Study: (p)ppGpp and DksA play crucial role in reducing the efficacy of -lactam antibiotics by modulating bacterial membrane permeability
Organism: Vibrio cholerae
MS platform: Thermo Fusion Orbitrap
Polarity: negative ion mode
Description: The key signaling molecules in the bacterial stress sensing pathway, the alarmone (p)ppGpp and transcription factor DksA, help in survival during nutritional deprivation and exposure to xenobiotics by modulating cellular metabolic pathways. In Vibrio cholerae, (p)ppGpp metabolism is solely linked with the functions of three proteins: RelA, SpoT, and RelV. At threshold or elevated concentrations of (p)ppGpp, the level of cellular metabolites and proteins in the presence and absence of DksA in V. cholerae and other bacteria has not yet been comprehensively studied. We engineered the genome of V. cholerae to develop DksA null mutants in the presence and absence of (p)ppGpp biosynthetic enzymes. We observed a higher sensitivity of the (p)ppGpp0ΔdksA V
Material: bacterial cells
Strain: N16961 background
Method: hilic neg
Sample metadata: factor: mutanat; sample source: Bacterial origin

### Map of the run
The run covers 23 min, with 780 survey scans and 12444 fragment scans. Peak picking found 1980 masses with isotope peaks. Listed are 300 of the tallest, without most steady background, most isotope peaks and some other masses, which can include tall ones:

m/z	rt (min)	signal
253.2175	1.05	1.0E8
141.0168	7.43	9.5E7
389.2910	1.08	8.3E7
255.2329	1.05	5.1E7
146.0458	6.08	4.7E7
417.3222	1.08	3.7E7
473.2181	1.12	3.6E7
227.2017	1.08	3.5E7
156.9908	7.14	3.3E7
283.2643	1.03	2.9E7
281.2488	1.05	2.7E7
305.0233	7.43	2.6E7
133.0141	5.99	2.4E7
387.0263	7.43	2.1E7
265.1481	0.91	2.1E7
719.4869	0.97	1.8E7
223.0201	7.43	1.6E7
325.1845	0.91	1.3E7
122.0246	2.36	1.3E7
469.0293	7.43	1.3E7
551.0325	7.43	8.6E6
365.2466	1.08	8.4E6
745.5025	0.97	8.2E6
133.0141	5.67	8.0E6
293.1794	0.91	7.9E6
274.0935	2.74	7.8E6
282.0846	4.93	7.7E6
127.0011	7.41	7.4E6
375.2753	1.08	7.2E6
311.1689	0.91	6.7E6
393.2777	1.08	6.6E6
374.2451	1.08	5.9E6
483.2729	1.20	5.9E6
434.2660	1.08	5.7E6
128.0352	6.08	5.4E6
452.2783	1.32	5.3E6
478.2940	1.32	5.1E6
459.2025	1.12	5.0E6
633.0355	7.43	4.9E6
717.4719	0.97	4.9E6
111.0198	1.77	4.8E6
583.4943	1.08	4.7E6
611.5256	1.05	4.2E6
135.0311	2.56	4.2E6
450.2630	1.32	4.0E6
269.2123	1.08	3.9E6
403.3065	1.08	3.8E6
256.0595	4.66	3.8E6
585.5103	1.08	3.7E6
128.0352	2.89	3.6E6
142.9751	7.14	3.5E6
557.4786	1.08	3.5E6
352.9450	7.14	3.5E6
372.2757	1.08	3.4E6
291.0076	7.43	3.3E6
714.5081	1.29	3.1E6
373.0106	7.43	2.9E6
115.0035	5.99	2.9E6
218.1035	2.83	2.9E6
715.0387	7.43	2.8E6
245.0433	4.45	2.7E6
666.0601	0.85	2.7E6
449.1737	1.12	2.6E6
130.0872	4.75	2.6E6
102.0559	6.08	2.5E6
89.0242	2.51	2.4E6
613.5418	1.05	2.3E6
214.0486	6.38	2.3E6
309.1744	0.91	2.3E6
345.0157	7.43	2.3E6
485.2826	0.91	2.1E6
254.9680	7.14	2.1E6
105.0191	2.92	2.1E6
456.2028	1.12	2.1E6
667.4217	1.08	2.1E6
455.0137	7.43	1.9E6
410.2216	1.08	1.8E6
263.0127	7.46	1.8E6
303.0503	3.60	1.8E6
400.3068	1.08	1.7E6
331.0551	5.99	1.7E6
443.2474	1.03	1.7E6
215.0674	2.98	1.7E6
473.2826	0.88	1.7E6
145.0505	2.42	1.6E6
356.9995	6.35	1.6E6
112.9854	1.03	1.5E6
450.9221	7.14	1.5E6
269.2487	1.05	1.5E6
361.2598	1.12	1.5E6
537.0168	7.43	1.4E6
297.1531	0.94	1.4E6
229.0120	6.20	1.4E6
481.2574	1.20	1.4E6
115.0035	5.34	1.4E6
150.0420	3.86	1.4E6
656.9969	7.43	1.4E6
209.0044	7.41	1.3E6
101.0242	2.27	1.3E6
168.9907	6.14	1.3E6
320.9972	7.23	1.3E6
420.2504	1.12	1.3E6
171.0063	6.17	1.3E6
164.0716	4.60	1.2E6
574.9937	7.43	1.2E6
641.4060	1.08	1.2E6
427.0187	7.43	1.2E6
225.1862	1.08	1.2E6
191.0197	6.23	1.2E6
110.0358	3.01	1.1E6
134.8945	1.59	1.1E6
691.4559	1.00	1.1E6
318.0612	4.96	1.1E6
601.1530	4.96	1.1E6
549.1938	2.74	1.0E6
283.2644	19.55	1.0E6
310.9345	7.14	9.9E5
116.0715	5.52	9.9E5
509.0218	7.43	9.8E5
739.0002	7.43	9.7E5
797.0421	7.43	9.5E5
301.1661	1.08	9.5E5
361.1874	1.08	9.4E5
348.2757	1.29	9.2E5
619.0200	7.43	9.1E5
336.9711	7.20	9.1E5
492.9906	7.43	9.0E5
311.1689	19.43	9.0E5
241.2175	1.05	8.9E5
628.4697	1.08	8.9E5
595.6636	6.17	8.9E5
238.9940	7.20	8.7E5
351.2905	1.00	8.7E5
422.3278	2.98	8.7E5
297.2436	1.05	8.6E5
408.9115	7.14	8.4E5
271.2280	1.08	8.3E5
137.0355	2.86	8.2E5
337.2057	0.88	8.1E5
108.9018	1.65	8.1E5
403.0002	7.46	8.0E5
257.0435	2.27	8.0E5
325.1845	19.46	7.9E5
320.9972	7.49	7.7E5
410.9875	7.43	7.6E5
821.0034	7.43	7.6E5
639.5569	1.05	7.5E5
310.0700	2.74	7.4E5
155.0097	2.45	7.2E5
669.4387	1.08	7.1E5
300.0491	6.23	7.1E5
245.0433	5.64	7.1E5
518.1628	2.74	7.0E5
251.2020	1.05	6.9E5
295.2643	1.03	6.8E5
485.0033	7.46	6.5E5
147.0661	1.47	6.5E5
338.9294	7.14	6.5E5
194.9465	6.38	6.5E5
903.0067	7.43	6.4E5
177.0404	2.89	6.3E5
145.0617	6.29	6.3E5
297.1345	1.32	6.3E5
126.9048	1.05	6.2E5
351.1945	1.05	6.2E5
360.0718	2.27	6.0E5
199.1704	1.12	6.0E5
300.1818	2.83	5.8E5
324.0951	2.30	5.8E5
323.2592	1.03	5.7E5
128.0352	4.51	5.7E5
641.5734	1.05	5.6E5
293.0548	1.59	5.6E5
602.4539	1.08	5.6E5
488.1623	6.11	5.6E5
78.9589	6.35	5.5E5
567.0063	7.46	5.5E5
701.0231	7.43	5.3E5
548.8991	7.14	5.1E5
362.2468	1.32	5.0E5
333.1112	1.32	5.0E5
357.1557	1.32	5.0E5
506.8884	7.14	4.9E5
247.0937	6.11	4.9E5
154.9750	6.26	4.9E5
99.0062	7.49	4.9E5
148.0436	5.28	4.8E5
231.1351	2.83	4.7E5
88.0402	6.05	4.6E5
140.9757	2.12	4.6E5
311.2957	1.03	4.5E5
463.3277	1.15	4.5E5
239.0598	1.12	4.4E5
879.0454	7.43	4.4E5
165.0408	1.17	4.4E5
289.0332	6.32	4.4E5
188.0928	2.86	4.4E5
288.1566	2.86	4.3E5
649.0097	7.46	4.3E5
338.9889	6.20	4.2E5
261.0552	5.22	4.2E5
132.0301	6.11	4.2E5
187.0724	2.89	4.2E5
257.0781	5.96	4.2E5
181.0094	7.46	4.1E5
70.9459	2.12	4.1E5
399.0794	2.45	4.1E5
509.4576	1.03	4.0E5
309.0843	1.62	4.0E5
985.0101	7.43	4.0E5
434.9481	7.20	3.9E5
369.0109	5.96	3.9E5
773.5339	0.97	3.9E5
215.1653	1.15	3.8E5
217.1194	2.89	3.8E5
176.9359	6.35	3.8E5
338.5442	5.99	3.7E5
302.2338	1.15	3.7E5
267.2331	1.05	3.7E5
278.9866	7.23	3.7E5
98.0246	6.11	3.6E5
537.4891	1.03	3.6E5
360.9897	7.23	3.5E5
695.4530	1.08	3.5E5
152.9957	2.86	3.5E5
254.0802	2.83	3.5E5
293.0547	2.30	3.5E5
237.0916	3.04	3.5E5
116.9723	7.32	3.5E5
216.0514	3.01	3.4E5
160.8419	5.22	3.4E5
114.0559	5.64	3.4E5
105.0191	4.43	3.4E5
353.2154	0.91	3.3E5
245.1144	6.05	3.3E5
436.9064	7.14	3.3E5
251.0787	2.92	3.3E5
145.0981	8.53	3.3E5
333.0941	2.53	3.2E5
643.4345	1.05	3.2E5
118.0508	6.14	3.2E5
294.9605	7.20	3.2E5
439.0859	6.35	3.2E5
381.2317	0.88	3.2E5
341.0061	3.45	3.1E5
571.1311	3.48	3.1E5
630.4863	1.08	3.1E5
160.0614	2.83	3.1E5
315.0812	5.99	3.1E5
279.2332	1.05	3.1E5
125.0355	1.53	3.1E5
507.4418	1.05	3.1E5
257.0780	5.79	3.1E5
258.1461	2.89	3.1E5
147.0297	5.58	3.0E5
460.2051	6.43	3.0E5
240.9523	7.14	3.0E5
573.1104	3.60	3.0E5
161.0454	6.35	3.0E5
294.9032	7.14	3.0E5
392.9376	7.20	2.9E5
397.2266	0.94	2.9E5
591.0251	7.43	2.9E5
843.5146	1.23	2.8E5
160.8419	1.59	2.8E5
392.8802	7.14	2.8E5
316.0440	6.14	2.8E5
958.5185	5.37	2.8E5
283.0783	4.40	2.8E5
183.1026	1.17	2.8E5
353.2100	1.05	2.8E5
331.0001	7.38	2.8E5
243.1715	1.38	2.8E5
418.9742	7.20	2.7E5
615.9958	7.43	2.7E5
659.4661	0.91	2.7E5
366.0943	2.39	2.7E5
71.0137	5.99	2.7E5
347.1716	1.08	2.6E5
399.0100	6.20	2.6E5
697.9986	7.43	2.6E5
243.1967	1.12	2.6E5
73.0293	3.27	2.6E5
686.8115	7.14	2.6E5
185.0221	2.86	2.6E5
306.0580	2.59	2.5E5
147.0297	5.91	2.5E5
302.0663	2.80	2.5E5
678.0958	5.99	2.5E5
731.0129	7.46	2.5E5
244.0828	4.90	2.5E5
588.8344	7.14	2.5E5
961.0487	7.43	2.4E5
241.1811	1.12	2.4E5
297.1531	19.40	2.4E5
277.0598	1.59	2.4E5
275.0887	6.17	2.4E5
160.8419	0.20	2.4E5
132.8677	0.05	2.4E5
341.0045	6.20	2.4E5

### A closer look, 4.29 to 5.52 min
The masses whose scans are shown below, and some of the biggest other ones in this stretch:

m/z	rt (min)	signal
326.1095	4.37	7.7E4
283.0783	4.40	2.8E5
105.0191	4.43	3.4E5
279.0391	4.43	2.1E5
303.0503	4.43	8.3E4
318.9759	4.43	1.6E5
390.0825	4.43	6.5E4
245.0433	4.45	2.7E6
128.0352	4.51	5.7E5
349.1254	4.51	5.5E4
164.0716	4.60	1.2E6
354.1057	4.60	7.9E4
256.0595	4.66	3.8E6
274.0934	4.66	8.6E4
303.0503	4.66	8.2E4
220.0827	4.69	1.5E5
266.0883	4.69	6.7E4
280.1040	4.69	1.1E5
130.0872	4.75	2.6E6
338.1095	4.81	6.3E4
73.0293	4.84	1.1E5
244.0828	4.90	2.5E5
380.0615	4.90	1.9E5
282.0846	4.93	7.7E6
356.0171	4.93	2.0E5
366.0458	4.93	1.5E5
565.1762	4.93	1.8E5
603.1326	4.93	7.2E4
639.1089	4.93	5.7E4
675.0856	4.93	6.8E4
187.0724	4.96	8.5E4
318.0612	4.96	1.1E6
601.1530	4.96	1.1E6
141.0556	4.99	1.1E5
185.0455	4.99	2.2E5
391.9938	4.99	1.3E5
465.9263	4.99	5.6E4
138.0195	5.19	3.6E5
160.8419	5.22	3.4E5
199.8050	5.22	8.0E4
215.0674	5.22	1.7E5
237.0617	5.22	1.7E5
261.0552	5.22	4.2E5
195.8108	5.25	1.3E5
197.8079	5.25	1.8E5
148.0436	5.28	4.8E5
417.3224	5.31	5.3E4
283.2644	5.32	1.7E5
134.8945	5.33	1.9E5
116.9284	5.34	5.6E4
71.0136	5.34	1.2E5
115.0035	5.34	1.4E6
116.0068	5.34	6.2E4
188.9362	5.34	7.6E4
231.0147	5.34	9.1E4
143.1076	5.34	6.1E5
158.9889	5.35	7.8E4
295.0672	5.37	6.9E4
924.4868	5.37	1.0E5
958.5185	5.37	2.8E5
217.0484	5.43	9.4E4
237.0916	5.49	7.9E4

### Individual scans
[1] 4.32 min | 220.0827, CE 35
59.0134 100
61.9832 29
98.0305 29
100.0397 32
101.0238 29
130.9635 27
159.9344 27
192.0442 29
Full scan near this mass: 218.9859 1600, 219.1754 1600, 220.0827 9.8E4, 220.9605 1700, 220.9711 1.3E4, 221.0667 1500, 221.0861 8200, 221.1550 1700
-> Fragments: 100.0397 C4H6NO2-, 59.0134 C2H3O2-. C8H14NO6-; most likely C8H15NO6 as [M-H]-. No structure assigned. Confidence 0.95.

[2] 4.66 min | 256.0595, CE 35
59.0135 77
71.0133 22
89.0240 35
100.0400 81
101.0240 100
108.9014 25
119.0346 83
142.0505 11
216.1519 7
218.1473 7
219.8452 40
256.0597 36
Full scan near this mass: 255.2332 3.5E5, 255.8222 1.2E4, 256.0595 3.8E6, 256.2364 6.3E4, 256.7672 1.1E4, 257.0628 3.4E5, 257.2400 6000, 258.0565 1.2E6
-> This mass peaks at the same time as that of scan 1, and together they fit one molecule, C8H15NO6, as [M-H]- there and [M+Cl]- here. So this ion is probably C8H15ClNO6-.

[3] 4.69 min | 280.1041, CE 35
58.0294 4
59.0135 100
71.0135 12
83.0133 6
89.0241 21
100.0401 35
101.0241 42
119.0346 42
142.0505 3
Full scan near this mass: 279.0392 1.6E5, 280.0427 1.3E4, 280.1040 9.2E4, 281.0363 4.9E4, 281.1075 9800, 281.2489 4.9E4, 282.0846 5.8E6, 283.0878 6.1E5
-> Fragments: 119.0346 C4H7O4-, 101.0241 C4H5O3-, 100.0401 C4H6NO2-, 89.0241 C3H5O3-, 71.0135 C3H3O2-, 59.0135 C2H3O2-. Ion formula C10H18NO8-; adduct and structure open. Confidence 1.00.

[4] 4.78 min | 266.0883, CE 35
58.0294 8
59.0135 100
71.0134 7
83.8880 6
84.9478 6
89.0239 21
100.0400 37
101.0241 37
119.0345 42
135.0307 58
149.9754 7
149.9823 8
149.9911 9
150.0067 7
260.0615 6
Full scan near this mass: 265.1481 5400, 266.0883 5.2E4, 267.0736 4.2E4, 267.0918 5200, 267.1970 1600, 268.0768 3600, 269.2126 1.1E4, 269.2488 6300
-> This mass peaks at the same time as that of scan 1, and together they fit one molecule, C8H15NO6, as [M-H]- there and [M+HCOO]- here. So this ion is probably C9H16NO8-.

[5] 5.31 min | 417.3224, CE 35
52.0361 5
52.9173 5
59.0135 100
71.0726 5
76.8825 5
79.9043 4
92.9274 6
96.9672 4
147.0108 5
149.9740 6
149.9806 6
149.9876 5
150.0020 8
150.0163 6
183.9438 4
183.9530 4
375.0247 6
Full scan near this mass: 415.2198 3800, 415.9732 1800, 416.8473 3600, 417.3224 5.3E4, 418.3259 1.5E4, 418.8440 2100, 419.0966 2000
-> Ion formula probably C23H45O6-. This scan alone may not settle the call. Confidence 0.75.

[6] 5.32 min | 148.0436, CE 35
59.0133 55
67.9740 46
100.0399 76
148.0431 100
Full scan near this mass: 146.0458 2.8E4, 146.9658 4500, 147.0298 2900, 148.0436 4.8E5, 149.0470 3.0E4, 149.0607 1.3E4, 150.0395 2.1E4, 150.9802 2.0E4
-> Neutral losses: CH4S to 100.0399. Assigned product ions: 100.0399 C4H6NO2-, 59.0133 C2H3O2-. C5H10NO2S-; most likely C5H11NO2S as [M-H]-. No structure assigned. Confidence 0.89.
Chance of each structure for C5H11NO2S [M-H]-: 1-aci-nitro-omega-(methylsulfanyl)alkane, CSCCCC=[N+]([O-])O, p=0.18; Methionine, CSCCC(N)C(=O)O, p=0.07; N-hydroxy-4-methylsulfanylbutanamide, CSCCCC(=O)NO, p=0.03; something else, p=0.72

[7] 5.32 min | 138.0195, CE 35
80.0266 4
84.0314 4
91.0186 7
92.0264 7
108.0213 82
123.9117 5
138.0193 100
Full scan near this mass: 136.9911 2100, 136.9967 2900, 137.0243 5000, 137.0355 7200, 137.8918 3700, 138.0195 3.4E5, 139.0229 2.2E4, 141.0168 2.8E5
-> C6H4NO3-; most likely C6H5NO3 as [M-H]-. No structure assigned.

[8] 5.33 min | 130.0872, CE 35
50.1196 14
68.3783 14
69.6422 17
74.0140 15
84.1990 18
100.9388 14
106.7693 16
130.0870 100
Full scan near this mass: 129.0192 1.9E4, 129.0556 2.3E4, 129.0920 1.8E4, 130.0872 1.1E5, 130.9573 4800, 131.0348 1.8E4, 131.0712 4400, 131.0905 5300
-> Ion formula probably C6H12NO2-. This scan alone may not settle the call. Much of the strong signal is not assigned to this ion.

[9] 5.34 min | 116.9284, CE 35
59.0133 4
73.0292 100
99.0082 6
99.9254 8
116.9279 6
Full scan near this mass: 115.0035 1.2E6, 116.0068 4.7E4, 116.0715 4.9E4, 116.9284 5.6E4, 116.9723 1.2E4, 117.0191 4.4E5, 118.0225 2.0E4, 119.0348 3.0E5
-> Not annotated. The spectrum may be mixed.

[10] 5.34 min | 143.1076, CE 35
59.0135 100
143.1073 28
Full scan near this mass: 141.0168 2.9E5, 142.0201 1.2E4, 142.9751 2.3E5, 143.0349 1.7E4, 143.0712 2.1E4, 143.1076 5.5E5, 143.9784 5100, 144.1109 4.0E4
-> C8H15O2-; most likely C8H16O2 as [M-H]-. No structure assigned. Confidence 0.74.
Chance of each structure for C8H16O2 [M-H]-: Hexyl acetate, CCCCCCOC(C)=O, p=0.25; something else, p=0.75

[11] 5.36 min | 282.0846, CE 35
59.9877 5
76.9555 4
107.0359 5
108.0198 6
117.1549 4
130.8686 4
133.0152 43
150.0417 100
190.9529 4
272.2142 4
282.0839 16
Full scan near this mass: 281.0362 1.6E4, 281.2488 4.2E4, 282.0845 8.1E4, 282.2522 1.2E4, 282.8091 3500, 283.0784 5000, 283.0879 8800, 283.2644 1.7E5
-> Neutral losses: C5H8O4 to 150.0417. Peaks explained: 150.0417 C5H4N5O-, 108.0198 C4H2N3O-. [M-H]- of C10H13N5O5, probably Guanosine, Nc1nc2c(ncn2C2OC(CO)C(O)C2O)c(=O)[nH]1. Confidence 0.81. Likely class: Purine nucleosides.
Chance of each structure for C10H13N5O5 [M-H]-: Guanosine, Nc1nc2c(ncn2C2OC(CO)C(O)C2O)c(=O)[nH]1, p=0.81; something else, p=0.19

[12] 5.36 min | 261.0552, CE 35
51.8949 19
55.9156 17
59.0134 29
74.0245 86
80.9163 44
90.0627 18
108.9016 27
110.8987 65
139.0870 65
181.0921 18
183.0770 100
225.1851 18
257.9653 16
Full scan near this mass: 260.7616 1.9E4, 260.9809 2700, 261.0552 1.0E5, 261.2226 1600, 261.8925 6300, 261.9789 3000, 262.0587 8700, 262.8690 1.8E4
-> C9H13N2O5S-; most likely C9H14N2O5S as [M-H]-. No structure assigned. This scan alone may not settle the call. Confidence 0.92.
Chance of each structure for C9H14N2O5S [M-H]-: O=C(O)CNC(=O)C1CCSCC(C(=O)O)N1 (in silico), p=0.12; 2-(1,3-thiazolidine-4-carbonylamino)pentanedioic acid, O=C(O)CCC(NC(=O)C1CSCN1)C(=O)O, p=0.03; something else, p=0.85

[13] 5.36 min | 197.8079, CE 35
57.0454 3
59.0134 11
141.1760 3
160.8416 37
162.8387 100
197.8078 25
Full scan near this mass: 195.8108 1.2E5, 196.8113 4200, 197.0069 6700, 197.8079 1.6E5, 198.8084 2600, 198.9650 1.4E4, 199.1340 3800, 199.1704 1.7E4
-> Reads as inorganic or metal-containing ion. Confidence 0.80.

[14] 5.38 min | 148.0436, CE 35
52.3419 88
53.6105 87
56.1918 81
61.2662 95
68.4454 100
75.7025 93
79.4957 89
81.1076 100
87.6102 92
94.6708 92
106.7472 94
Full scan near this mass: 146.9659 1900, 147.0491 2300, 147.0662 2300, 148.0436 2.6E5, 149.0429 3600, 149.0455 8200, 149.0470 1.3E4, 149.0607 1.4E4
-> Ion formula C5H10NO2S-; adduct and structure open. This scan alone may not settle the call. Much of the strong signal is not assigned to this ion.

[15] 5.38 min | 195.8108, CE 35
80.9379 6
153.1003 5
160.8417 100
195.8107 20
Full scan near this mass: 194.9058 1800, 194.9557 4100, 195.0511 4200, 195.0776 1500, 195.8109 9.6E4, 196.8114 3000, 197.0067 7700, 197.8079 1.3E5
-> Reads as inorganic or metal-containing ion. This scan alone may not settle the call. Confidence 0.78.

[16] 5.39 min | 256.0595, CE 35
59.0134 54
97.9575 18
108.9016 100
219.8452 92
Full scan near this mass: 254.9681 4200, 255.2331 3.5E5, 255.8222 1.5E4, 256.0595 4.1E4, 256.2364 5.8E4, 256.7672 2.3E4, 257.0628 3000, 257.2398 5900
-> This mass peaks at the same time as that of scan 1, and together they fit one molecule, C8H15NO6, as [M-H]- there and [M+Cl]- here. From this scan alone: Reads as inorganic or metal-containing ion. Confidence 0.80. The spectrum may be mixed.

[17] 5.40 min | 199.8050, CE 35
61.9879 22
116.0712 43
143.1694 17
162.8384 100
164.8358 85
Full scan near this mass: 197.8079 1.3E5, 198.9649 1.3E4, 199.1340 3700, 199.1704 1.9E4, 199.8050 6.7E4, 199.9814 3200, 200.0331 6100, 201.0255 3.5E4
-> Reads as inorganic or metal-containing ion. This scan alone may not settle the call. Confidence 0.78.

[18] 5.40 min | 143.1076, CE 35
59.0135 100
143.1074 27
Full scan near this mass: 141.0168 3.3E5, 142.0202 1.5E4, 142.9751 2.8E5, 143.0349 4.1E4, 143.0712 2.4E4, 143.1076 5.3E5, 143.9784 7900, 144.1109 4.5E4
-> C8H15O2-; most likely C8H16O2 as [M-H]-. No structure assigned. This scan alone may not settle the call. Confidence 0.85.
Chance of each structure for C8H16O2 [M-H]-: Hexyl acetate, CCCCCCOC(C)=O, p=0.22; something else, p=0.78

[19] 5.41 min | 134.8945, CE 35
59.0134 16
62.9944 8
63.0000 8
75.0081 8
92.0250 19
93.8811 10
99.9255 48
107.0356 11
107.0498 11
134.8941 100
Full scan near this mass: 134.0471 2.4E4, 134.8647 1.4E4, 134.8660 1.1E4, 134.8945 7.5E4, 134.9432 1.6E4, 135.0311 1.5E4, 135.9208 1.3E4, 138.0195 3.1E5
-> Unknown.

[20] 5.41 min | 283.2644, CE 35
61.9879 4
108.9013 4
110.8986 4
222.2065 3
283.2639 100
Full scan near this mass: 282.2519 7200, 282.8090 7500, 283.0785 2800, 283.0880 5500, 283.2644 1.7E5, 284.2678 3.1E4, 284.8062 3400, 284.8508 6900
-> Ion formula probably C18H35O2-.

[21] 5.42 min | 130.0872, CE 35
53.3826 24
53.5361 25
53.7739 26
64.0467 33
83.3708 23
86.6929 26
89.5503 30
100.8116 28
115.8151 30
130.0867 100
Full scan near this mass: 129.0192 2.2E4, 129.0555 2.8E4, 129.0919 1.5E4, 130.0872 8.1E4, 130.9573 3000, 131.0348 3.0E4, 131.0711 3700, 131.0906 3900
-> Ion formula probably C6H12NO2-. This scan alone may not settle the call. Much of the strong signal is not assigned to this ion.

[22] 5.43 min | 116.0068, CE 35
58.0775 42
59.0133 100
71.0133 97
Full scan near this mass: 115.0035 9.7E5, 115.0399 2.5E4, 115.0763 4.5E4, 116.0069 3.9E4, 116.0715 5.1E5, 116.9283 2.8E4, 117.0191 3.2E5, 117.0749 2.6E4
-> C4H3O4-; most likely C4H4O4 as [M-H]-. No structure assigned. The selected precursor is its M+1 isotope peak. Confidence 0.75. The spectrum may be mixed.

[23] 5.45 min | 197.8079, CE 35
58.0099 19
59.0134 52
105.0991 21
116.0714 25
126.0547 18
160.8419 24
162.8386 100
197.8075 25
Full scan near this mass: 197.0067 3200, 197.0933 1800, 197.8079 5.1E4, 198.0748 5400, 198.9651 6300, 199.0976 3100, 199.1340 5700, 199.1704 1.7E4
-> Reads as inorganic or metal-containing ion. This scan alone may not settle the call. Confidence 0.78.

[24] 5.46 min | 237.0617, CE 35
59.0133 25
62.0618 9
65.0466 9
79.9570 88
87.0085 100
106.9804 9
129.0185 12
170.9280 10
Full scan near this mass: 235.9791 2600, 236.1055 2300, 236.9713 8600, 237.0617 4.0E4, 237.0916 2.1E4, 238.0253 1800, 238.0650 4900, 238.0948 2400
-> Ion formula C8H13O8-; adduct and structure open. This scan alone may not settle the call. Confidence 0.97.
Chance of each structure for C8H14O8 [M-H]-: 3-Deoxy-manno-oct-2-ulosonic acid, O=C(O)C1(O)CC(O)C(O)C(C(O)CO)O1, p=0.28; O=C(O)C(=O)CC(O)C(O)C(O)C(O)CO, p=0.23; something else, p=0.49

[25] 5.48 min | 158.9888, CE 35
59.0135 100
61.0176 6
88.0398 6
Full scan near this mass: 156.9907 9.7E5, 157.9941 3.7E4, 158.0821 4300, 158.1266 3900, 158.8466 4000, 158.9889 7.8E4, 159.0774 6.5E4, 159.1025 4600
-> Unassigned. The spectrum may be mixed.

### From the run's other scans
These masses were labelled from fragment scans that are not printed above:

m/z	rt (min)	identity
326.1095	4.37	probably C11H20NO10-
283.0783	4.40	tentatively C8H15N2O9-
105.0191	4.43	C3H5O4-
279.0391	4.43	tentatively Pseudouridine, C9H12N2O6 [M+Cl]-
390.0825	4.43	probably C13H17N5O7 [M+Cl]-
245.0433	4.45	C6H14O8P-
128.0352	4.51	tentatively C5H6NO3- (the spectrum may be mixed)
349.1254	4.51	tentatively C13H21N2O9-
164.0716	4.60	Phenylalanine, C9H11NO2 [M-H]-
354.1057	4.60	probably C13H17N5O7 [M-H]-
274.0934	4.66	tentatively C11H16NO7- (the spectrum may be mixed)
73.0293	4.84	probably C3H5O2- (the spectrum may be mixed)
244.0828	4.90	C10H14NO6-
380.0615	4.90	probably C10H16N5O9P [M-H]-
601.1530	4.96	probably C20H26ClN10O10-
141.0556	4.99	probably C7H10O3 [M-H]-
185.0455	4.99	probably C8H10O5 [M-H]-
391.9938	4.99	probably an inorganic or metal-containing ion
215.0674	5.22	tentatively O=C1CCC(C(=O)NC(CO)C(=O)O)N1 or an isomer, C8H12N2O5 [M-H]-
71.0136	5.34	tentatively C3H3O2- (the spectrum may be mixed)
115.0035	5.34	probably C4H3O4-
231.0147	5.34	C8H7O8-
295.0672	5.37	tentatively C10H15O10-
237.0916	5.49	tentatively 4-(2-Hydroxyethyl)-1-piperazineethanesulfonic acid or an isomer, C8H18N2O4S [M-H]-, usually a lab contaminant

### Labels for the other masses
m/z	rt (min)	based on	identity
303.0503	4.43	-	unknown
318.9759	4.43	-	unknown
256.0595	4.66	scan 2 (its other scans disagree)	probably C8H15NO6 [M+Cl]-
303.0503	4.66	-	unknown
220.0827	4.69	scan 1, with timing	probably [M-H]- of the molecule that gives 256.0595 (C8H15NO6)
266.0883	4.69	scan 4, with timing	probably [M+HCOO]- of the molecule that gives 256.0595 (C8H15NO6)
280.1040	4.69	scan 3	C10H18NO8-
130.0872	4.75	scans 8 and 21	tentatively C6H12NO2- (the spectrum may be mixed)
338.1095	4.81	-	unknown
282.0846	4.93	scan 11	likely Guanosine, C10H13N5O5 [M-H]-
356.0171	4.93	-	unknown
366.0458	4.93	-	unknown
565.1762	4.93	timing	probably [2M-H]- of the molecule that gives 282.0846 (likely Guanosine)
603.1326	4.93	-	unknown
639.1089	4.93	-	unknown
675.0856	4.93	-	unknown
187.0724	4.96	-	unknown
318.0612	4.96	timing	probably [M+Cl]- of the molecule that gives 282.0846 (likely Guanosine)
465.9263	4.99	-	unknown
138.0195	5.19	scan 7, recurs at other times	probably C6H5NO3 [M-H]- (perhaps background, or a peak's tail)
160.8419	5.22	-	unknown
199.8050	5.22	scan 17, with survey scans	probably an isotope peak of 197.8079
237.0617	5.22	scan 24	probably C8H13O8-
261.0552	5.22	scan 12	probably C9H14N2O5S [M-H]-
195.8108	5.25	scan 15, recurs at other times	probably an inorganic or metal-containing ion (perhaps background, or a peak's tail)
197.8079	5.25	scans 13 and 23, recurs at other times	probably an inorganic or metal-containing ion (perhaps background, or a peak's tail)
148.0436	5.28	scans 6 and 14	probably C5H11NO2S [M-H]-
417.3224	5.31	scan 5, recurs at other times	tentatively C23H45O6- (perhaps background, or a peak's tail)
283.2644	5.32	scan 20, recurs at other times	tentatively C18H35O2- (perhaps background, or a peak's tail)
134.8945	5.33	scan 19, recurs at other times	unknown (perhaps background, or a peak's tail)
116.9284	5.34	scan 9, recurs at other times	unknown (perhaps background, or a peak's tail)
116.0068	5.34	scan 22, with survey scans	probably an isotope peak of 115.0035
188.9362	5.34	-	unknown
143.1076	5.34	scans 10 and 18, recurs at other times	probably C8H16O2 [M-H]- (perhaps background, or a peak's tail)
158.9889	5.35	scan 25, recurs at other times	unknown (perhaps background, or a peak's tail)
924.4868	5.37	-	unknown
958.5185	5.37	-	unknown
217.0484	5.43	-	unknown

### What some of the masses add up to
- At 4.66 min, 3 masses probably come from one molecule, C8H15NO6: 256.0595 [M+Cl]-, 220.0827 [M-H]- and 266.0883 [M+HCOO]-.
- At 4.93 min, 3 masses probably come from one molecule, likely Guanosine (C10H13N5O5): 282.0846 [M-H]-, 318.0612 [M+Cl]- and 565.1762 [2M-H]-.